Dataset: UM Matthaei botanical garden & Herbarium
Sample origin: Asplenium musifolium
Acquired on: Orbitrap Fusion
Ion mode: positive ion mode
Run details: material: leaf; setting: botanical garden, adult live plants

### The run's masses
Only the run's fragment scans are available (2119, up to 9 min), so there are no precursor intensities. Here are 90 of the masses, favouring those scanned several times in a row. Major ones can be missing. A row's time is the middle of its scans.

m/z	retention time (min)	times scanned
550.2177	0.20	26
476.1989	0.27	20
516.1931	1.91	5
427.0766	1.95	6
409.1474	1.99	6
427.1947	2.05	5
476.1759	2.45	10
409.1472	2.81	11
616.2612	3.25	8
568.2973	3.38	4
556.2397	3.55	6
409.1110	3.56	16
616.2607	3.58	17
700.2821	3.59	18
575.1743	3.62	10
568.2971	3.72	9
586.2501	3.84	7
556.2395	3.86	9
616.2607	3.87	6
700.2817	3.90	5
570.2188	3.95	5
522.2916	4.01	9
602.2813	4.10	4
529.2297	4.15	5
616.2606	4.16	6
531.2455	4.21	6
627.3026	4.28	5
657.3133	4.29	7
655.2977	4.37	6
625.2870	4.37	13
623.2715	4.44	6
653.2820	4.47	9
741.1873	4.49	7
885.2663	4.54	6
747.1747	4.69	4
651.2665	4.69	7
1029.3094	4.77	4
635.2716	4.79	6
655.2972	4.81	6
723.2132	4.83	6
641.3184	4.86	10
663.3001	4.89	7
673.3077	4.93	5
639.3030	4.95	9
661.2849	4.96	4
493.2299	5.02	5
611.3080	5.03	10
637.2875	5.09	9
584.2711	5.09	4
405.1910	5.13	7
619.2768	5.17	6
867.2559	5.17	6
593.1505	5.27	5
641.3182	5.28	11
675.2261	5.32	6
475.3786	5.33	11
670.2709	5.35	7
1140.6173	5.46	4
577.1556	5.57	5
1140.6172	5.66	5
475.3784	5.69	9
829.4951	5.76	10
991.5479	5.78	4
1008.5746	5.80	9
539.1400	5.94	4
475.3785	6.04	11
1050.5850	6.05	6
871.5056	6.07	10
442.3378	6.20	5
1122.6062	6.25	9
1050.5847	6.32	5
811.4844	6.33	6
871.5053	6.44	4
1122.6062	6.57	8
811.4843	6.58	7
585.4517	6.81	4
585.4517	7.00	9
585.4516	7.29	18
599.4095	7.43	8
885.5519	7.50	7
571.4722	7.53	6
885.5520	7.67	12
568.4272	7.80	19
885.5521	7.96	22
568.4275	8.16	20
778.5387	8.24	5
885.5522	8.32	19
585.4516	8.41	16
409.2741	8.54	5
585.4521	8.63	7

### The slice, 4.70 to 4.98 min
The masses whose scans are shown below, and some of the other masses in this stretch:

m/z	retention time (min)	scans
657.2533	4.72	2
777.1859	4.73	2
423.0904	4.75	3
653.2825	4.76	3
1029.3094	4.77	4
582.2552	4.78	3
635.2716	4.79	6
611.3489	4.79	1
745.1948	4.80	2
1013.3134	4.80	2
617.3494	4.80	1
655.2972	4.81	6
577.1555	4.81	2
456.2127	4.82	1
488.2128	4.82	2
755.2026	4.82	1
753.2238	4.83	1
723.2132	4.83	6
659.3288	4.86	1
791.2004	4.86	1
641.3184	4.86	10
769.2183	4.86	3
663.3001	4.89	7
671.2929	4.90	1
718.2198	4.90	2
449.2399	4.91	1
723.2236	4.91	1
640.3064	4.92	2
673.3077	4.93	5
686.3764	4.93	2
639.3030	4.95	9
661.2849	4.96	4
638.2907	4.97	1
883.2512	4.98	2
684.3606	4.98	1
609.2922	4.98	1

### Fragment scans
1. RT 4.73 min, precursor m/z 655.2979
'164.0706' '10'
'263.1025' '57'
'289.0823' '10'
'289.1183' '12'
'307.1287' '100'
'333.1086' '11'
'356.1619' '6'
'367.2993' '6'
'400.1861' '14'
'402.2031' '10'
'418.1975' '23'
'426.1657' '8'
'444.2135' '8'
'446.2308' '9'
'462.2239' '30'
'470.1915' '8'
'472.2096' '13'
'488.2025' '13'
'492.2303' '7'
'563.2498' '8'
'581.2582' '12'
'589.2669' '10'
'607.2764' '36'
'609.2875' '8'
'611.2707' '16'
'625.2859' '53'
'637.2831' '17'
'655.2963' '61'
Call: Composition C32H47O14+; not identified further. A better scan would help confirm this.

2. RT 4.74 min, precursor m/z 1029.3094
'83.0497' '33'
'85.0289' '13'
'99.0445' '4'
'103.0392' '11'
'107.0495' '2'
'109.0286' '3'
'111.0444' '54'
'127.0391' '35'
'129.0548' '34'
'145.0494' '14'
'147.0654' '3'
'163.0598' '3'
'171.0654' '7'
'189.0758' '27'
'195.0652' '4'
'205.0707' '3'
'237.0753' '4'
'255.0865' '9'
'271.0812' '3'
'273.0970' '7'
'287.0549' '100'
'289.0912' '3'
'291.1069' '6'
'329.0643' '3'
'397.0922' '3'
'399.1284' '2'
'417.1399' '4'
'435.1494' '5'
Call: Composition C45H57O27+; not identified further. (p = 0.99). Class: Flavonoids.
Fragment ions: 83.0497 C5H7O+; 85.0289 C4H5O2+; 99.0445 C5H7O2+; 103.0392 C4H7O3+; 111.0444 C6H7O2+; 127.0391 C6H7O3+; 129.0548 C6H9O3+; 145.0494 C6H9O4+; 171.0654 C8H11O4+; 189.0758 C8H13O5+; 255.0865 C12H15O6+; 273.0970 C12H17O7+; 287.0549 C15H11O6+; 291.1069 C12H19O8+; 435.1494 C18H27O12+

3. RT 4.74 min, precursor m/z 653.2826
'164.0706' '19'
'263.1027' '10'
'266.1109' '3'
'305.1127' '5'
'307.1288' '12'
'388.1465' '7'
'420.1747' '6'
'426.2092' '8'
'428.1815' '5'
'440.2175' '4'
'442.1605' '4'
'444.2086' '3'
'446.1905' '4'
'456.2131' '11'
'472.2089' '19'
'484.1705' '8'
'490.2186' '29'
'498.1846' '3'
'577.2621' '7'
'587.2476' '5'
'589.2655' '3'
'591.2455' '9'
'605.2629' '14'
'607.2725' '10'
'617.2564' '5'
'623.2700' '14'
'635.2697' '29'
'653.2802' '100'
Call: Ion formula probably C33H41N4O10+. This ion alone may not settle the call. (p = 0.77).
Fragment ions: 164.0706 C9H10NO2+; 263.1027 C13H15N2O4+; 305.1127 C15H17N2O5+; 307.1288 C15H19N2O5+; 420.1747 C17H28N2O10+•; 426.2092 C16H32N3O10+; 428.1815 C22H26N3O6+; 440.2175 C24H30N3O5+; 442.1605 C22H24N3O7+; 446.1905 C19H30N2O10+•; 456.2131 C24H30N3O6+; 472.2089 C24H30N3O7+; 484.1705 C24H26N3O8+; 490.2186 C24H32N3O8+; 587.2476 C29H37N3O10+•; 589.2655 C32H37N4O7+ (loss of CH2O2 + H2O); 591.2455 C31H35N4O8+ (loss of C2H6O2); 623.2700 C32H39N4O9+ (loss of CH2O); 653.2802 C33H41N4O10+ (precursor)

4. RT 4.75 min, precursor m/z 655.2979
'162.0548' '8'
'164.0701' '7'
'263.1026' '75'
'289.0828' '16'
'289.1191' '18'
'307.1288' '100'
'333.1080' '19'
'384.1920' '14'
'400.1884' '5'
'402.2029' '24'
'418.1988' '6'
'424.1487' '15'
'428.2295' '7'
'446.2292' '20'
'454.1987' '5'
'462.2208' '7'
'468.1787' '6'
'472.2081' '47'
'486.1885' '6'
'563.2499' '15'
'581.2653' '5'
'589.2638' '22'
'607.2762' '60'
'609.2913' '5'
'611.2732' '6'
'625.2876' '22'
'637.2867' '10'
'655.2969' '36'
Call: Ion formula probably C32H47O14+. A better scan would help confirm this.

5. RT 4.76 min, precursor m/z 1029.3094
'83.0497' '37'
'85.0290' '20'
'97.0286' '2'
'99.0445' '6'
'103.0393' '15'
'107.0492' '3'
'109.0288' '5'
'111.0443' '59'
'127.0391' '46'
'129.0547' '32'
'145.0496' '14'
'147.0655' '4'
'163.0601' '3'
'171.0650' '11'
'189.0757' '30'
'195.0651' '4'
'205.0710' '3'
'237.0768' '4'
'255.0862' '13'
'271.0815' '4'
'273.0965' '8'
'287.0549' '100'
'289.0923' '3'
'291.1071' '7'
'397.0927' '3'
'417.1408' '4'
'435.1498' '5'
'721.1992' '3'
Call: Composition C45H57O27+; not identified further. (p = 0.99). Class: Flavonoids.
Fragment ions: 83.0497 C5H7O+; 85.0290 C4H5O2+; 99.0445 C5H7O2+; 103.0393 C4H7O3+; 109.0288 C6H5O2+; 111.0443 C6H7O2+; 127.0391 C6H7O3+; 129.0547 C6H9O3+; 145.0496 C6H9O4+; 147.0655 C6H11O4+; 171.0650 C8H11O4+; 189.0757 C8H13O5+; 237.0768 C12H13O5+; 255.0862 C12H15O6+; 273.0965 C12H17O7+; 287.0549 C15H11O6+; 291.1071 C12H19O8+; 435.1498 C18H27O12+

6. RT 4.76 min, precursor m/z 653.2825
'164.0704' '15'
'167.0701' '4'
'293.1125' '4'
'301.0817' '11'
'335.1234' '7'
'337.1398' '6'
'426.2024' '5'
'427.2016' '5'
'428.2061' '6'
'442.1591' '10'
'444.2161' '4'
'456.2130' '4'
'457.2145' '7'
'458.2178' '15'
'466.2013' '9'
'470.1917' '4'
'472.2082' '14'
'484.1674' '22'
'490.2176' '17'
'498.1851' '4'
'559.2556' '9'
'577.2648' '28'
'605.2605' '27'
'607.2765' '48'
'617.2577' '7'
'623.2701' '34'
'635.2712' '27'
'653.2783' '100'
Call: Mass differences fit H2O to 635.2712, CH2O2 to 607.2765.

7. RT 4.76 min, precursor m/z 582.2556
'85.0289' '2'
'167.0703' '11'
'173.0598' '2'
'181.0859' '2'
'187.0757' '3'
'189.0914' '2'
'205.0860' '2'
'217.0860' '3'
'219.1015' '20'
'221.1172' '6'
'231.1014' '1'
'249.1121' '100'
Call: Likely formula C28H36O12 ([M+NH4]+, ion C28H40NO12+). (p = 0.99). Class: Lignan glycosides.
Fragment ions: 167.0703 C9H11O3+; 219.1015 C13H15O3+; 221.1172 C13H17O3+; 249.1121 C14H17O4+

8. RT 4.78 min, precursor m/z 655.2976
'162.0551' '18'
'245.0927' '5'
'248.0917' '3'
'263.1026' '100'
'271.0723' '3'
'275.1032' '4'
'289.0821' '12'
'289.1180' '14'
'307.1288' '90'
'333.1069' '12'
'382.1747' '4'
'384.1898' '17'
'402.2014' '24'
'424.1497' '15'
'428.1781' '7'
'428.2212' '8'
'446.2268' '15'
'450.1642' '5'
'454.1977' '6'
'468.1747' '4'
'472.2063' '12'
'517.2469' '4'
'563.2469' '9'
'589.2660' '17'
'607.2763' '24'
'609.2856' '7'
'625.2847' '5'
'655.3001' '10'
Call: Composition C32H47O14+; not identified further. A better scan would help confirm this. Some main peaks are unassigned, so the spectrum may be mixed.

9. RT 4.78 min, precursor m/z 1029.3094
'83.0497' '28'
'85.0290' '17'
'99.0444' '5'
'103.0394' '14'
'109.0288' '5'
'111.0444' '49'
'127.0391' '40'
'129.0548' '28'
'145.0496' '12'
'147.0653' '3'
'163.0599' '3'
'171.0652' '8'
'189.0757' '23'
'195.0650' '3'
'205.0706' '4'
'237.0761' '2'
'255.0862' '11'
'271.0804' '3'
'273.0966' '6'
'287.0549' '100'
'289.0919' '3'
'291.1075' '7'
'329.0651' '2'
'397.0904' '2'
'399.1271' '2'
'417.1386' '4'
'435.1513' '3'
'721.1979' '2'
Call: Composition C45H57O27+; not identified further. (p = 0.99). Class: Flavonoids.
Fragment ions: 83.0497 C5H7O+; 85.0290 C4H5O2+; 99.0444 C5H7O2+; 103.0394 C4H7O3+; 109.0288 C6H5O2+; 111.0444 C6H7O2+; 127.0391 C6H7O3+; 129.0548 C6H9O3+; 145.0496 C6H9O4+; 171.0652 C8H11O4+; 189.0757 C8H13O5+; 255.0862 C12H15O6+; 273.0966 C12H17O7+; 287.0549 C15H11O6+; 291.1075 C12H19O8+

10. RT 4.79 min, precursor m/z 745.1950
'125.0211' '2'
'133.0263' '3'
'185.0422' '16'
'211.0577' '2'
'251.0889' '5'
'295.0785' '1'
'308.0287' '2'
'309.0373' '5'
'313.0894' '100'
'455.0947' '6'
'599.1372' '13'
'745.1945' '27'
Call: Likely formula C33H38O18 ([M+Na]+, ion C33H38NaO18+). (p = 0.99). Class: Flavonoids.
Candidates for C33H38O18 [M+Na]+, with the chance of each: CC1OC(Oc2cc(O)c3c(=O)c(OC4OC(C)C(OC(=O)CC(C)(O)CC(=O)O)C(O)C4O)c(-c4ccc(O)cc4)oc3c2)C(O)C(O)C1O (in silico), p=12%; CC1OC(OC2C(Oc3c(-c4ccc(O)cc4)oc4cc(OC5OC(C)C(O)C(O)C5O)cc(O)c4c3=O)OC(C)C(O)C2O)C(O)C(=O)C1O, p=5%; none of these, p=83%
Fragment ions: 185.0422 C6H10NaO5+; 251.0889 C11H16NaO5+; 309.0373 C15H10NaO6+; 313.0894 C12H18NaO8+; 455.0947 C21H20NaO10+; 599.1372 C27H28NaO14+; 745.1945 C33H38NaO18+ (precursor)

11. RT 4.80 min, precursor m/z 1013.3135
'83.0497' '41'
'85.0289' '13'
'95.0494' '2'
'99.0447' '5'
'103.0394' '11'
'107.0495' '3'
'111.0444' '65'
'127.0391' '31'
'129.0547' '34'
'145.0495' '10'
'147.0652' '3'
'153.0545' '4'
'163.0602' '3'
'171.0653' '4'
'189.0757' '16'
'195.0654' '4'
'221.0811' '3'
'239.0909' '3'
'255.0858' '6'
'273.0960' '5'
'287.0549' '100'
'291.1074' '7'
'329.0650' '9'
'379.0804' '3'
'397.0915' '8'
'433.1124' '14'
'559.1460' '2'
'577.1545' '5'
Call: Likely formula C45H56O26 ([M+H]+, ion C45H57O26+). (p = 0.93). Class: Flavonoids.
Fragment ions: 83.0497 C5H7O+; 85.0289 C4H5O2+; 99.0447 C5H7O2+; 103.0394 C4H7O3+; 111.0444 C6H7O2+; 127.0391 C6H7O3+; 129.0547 C6H9O3+; 145.0495 C6H9O4+; 171.0653 C8H11O4+; 189.0757 C8H13O5+; 195.0654 C10H11O4+; 255.0858 C12H15O6+; 287.0549 C15H11O6+; 291.1074 C12H19O8+; 329.0650 C17H13O7+; 397.0915 C21H17O8+; 433.1124 C21H21O10+; 577.1545 C27H29O14+

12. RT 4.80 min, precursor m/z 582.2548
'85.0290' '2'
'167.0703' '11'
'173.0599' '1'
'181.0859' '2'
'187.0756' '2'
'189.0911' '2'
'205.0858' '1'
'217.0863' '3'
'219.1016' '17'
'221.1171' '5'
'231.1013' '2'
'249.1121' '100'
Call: Likely formula C28H36O12 ([M+NH4]+, ion C28H40NO12+). (p = 0.99). Class: Lignan glycosides.
Fragment ions: 167.0703 C9H11O3+; 219.1016 C13H15O3+; 221.1171 C13H17O3+; 249.1121 C14H17O4+

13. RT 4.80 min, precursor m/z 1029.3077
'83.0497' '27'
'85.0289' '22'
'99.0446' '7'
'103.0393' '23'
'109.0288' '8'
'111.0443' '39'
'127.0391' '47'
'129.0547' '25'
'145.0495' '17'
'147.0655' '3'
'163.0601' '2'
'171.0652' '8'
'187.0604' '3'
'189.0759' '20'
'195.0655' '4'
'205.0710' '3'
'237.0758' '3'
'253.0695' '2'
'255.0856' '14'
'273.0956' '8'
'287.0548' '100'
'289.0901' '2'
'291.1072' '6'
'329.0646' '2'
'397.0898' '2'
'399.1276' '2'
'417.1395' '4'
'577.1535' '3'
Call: Likely formula C45H56O27 ([M+H]+, ion C45H57O27+). (p = 0.95). Class: Flavonoids.
Fragment ions: 83.0497 C5H7O+; 85.0289 C4H5O2+; 99.0446 C5H7O2+; 103.0393 C4H7O3+; 109.0288 C6H5O2+; 111.0443 C6H7O2+; 127.0391 C6H7O3+; 129.0547 C6H9O3+; 145.0495 C6H9O4+; 171.0652 C8H11O4+; 189.0759 C8H13O5+; 255.0856 C12H15O6+; 287.0548 C15H11O6+; 291.1072 C12H19O8+; 417.1395 C18H25O11+

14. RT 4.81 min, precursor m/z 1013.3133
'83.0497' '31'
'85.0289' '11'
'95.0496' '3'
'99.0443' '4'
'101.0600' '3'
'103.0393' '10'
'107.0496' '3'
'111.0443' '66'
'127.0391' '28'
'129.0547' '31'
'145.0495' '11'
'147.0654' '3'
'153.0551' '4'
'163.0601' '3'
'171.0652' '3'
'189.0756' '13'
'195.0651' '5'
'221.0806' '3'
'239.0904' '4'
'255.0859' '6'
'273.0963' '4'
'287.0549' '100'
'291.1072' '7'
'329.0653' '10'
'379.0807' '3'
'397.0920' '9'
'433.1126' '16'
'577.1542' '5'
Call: Likely formula C45H56O26 ([M+H]+, ion C45H57O26+). (p = 0.93). Class: Flavonoids.
Fragment ions: 83.0497 C5H7O+; 85.0289 C4H5O2+; 103.0393 C4H7O3+; 111.0443 C6H7O2+; 127.0391 C6H7O3+; 129.0547 C6H9O3+; 145.0495 C6H9O4+; 189.0756 C8H13O5+; 195.0651 C10H11O4+; 255.0859 C12H15O6+; 273.0963 C12H17O7+; 287.0549 C15H11O6+; 291.1072 C12H19O8+; 329.0653 C17H13O7+; 397.0920 C21H17O8+; 433.1126 C21H21O10+; 577.1542 C27H29O14+

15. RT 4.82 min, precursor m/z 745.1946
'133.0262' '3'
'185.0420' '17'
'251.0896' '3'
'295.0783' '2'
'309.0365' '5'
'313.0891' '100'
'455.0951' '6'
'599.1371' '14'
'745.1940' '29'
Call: Likely formula C33H38O18 ([M+Na]+, ion C33H38NaO18+). (p = 0.99). Class: Flavonoids.
Candidates for C33H38O18 [M+Na]+, with the chance of each: CC1OC(Oc2cc(O)c3c(=O)c(OC4OC(C)C(OC(=O)CC(C)(O)CC(=O)O)C(O)C4O)c(-c4ccc(O)cc4)oc3c2)C(O)C(O)C1O (in silico), p=12%; CC1OC(OC2C(Oc3c(-c4ccc(O)cc4)oc4cc(OC5OC(C)C(O)C(O)C5O)cc(O)c4c3=O)OC(C)C(O)C2O)C(O)C(=O)C1O, p=5%; none of these, p=83%
Fragment ions: 185.0420 C6H10NaO5+; 309.0365 C15H10NaO6+; 313.0891 C12H18NaO8+; 455.0951 C21H20NaO10+; 599.1371 C27H28NaO14+; 745.1940 C33H38NaO18+ (precursor)

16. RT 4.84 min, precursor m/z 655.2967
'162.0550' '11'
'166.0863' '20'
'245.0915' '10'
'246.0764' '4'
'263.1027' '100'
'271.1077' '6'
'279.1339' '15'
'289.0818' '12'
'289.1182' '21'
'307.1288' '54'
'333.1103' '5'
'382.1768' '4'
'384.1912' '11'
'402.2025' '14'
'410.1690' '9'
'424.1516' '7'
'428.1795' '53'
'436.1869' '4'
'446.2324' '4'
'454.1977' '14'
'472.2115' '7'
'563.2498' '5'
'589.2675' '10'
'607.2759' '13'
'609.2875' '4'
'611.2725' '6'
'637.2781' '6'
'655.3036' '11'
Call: Composition C32H47O14+; not identified further. A better scan would help confirm this. Some main peaks are unassigned, so the spectrum may be mixed.

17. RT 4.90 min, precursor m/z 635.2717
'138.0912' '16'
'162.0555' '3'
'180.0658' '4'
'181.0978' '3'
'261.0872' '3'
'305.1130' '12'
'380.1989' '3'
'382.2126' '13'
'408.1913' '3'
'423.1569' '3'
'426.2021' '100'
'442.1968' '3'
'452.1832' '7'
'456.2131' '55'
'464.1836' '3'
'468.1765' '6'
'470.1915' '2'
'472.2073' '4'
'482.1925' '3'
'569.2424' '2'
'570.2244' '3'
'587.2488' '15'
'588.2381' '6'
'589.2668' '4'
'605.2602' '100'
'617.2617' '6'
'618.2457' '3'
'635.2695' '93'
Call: Likely formula C33H38N4O9 ([M+H]+, ion C33H39N4O9+). (p = 0.86). Class: Tetrapyrroles and derivatives. A better scan would help confirm this.
Fragment ions: 138.0912 C8H12NO+; 305.1130 C15H17N2O5+; 382.2126 C22H28N3O3+; 426.2021 C23H28N3O5+; 456.2131 C24H30N3O6+; 468.1765 C24H26N3O7+; 472.2073 C24H30N3O7+; 587.2488 C32H35N4O7+ (loss of CH4O2); 589.2668 C32H37N4O7+ (loss of CH2O2); 605.2602 C32H37N4O8+ (loss of CH2O); 617.2617 C33H37N4O8+ (loss of H2O); 635.2695 C33H39N4O9+ (precursor)

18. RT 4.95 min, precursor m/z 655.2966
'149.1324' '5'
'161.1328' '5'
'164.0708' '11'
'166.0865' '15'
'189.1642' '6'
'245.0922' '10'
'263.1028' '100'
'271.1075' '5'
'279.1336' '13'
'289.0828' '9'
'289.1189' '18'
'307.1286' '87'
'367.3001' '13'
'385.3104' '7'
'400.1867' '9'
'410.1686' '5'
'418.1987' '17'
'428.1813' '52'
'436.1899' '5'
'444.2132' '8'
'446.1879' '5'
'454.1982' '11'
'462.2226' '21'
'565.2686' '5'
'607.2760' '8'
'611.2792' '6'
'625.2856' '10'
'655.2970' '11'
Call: Composition C32H47O14+; not identified further. A better scan would help confirm this. Some main peaks are unassigned, so the spectrum may be mixed.

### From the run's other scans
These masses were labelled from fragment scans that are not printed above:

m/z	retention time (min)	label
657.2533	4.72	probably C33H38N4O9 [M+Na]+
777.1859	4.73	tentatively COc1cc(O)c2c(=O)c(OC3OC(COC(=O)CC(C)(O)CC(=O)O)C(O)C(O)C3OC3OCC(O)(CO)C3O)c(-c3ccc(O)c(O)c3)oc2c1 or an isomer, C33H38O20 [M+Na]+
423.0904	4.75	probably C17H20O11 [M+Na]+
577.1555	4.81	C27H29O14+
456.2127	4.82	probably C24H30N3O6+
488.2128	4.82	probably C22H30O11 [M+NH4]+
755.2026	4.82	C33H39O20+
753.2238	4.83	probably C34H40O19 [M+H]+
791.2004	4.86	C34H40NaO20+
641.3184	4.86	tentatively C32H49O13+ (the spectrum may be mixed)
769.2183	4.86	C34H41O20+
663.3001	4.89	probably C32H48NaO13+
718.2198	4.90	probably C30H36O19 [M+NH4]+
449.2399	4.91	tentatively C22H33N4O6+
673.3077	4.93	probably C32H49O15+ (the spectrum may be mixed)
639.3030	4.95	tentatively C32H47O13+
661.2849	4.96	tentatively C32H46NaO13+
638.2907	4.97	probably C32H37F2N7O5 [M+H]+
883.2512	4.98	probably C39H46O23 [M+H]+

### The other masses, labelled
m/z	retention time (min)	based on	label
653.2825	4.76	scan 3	tentatively C33H41N4O10+
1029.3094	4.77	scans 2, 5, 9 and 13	probably C45H56O27 [M+H]+
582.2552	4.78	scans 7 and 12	probably C28H36O12 [M+NH4]+
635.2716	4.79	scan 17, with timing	probably [M+H]+ of the molecule that gives 657.2533 (C33H38N4O9)
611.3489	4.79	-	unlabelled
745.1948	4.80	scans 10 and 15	probably C33H38O18 [M+Na]+
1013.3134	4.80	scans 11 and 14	probably C45H56O26 [M+H]+
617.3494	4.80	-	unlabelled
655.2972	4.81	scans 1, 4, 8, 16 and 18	probably C32H47O14+
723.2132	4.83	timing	probably [M+H]+ of the molecule that gives 745.1948 (C33H38O18)
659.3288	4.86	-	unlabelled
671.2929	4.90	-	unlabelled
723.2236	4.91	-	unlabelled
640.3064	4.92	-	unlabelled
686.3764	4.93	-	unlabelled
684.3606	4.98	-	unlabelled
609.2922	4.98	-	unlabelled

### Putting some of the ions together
- At 4.72 min, 2 masses probably come from one molecule, C33H38N4O9: 657.2533 [M+Na]+ and 635.2716 [M+H]+.
- At 4.80 min, 2 masses probably come from one molecule, C33H38O18: 745.1948 [M+Na]+ and 723.2132 [M+H]+.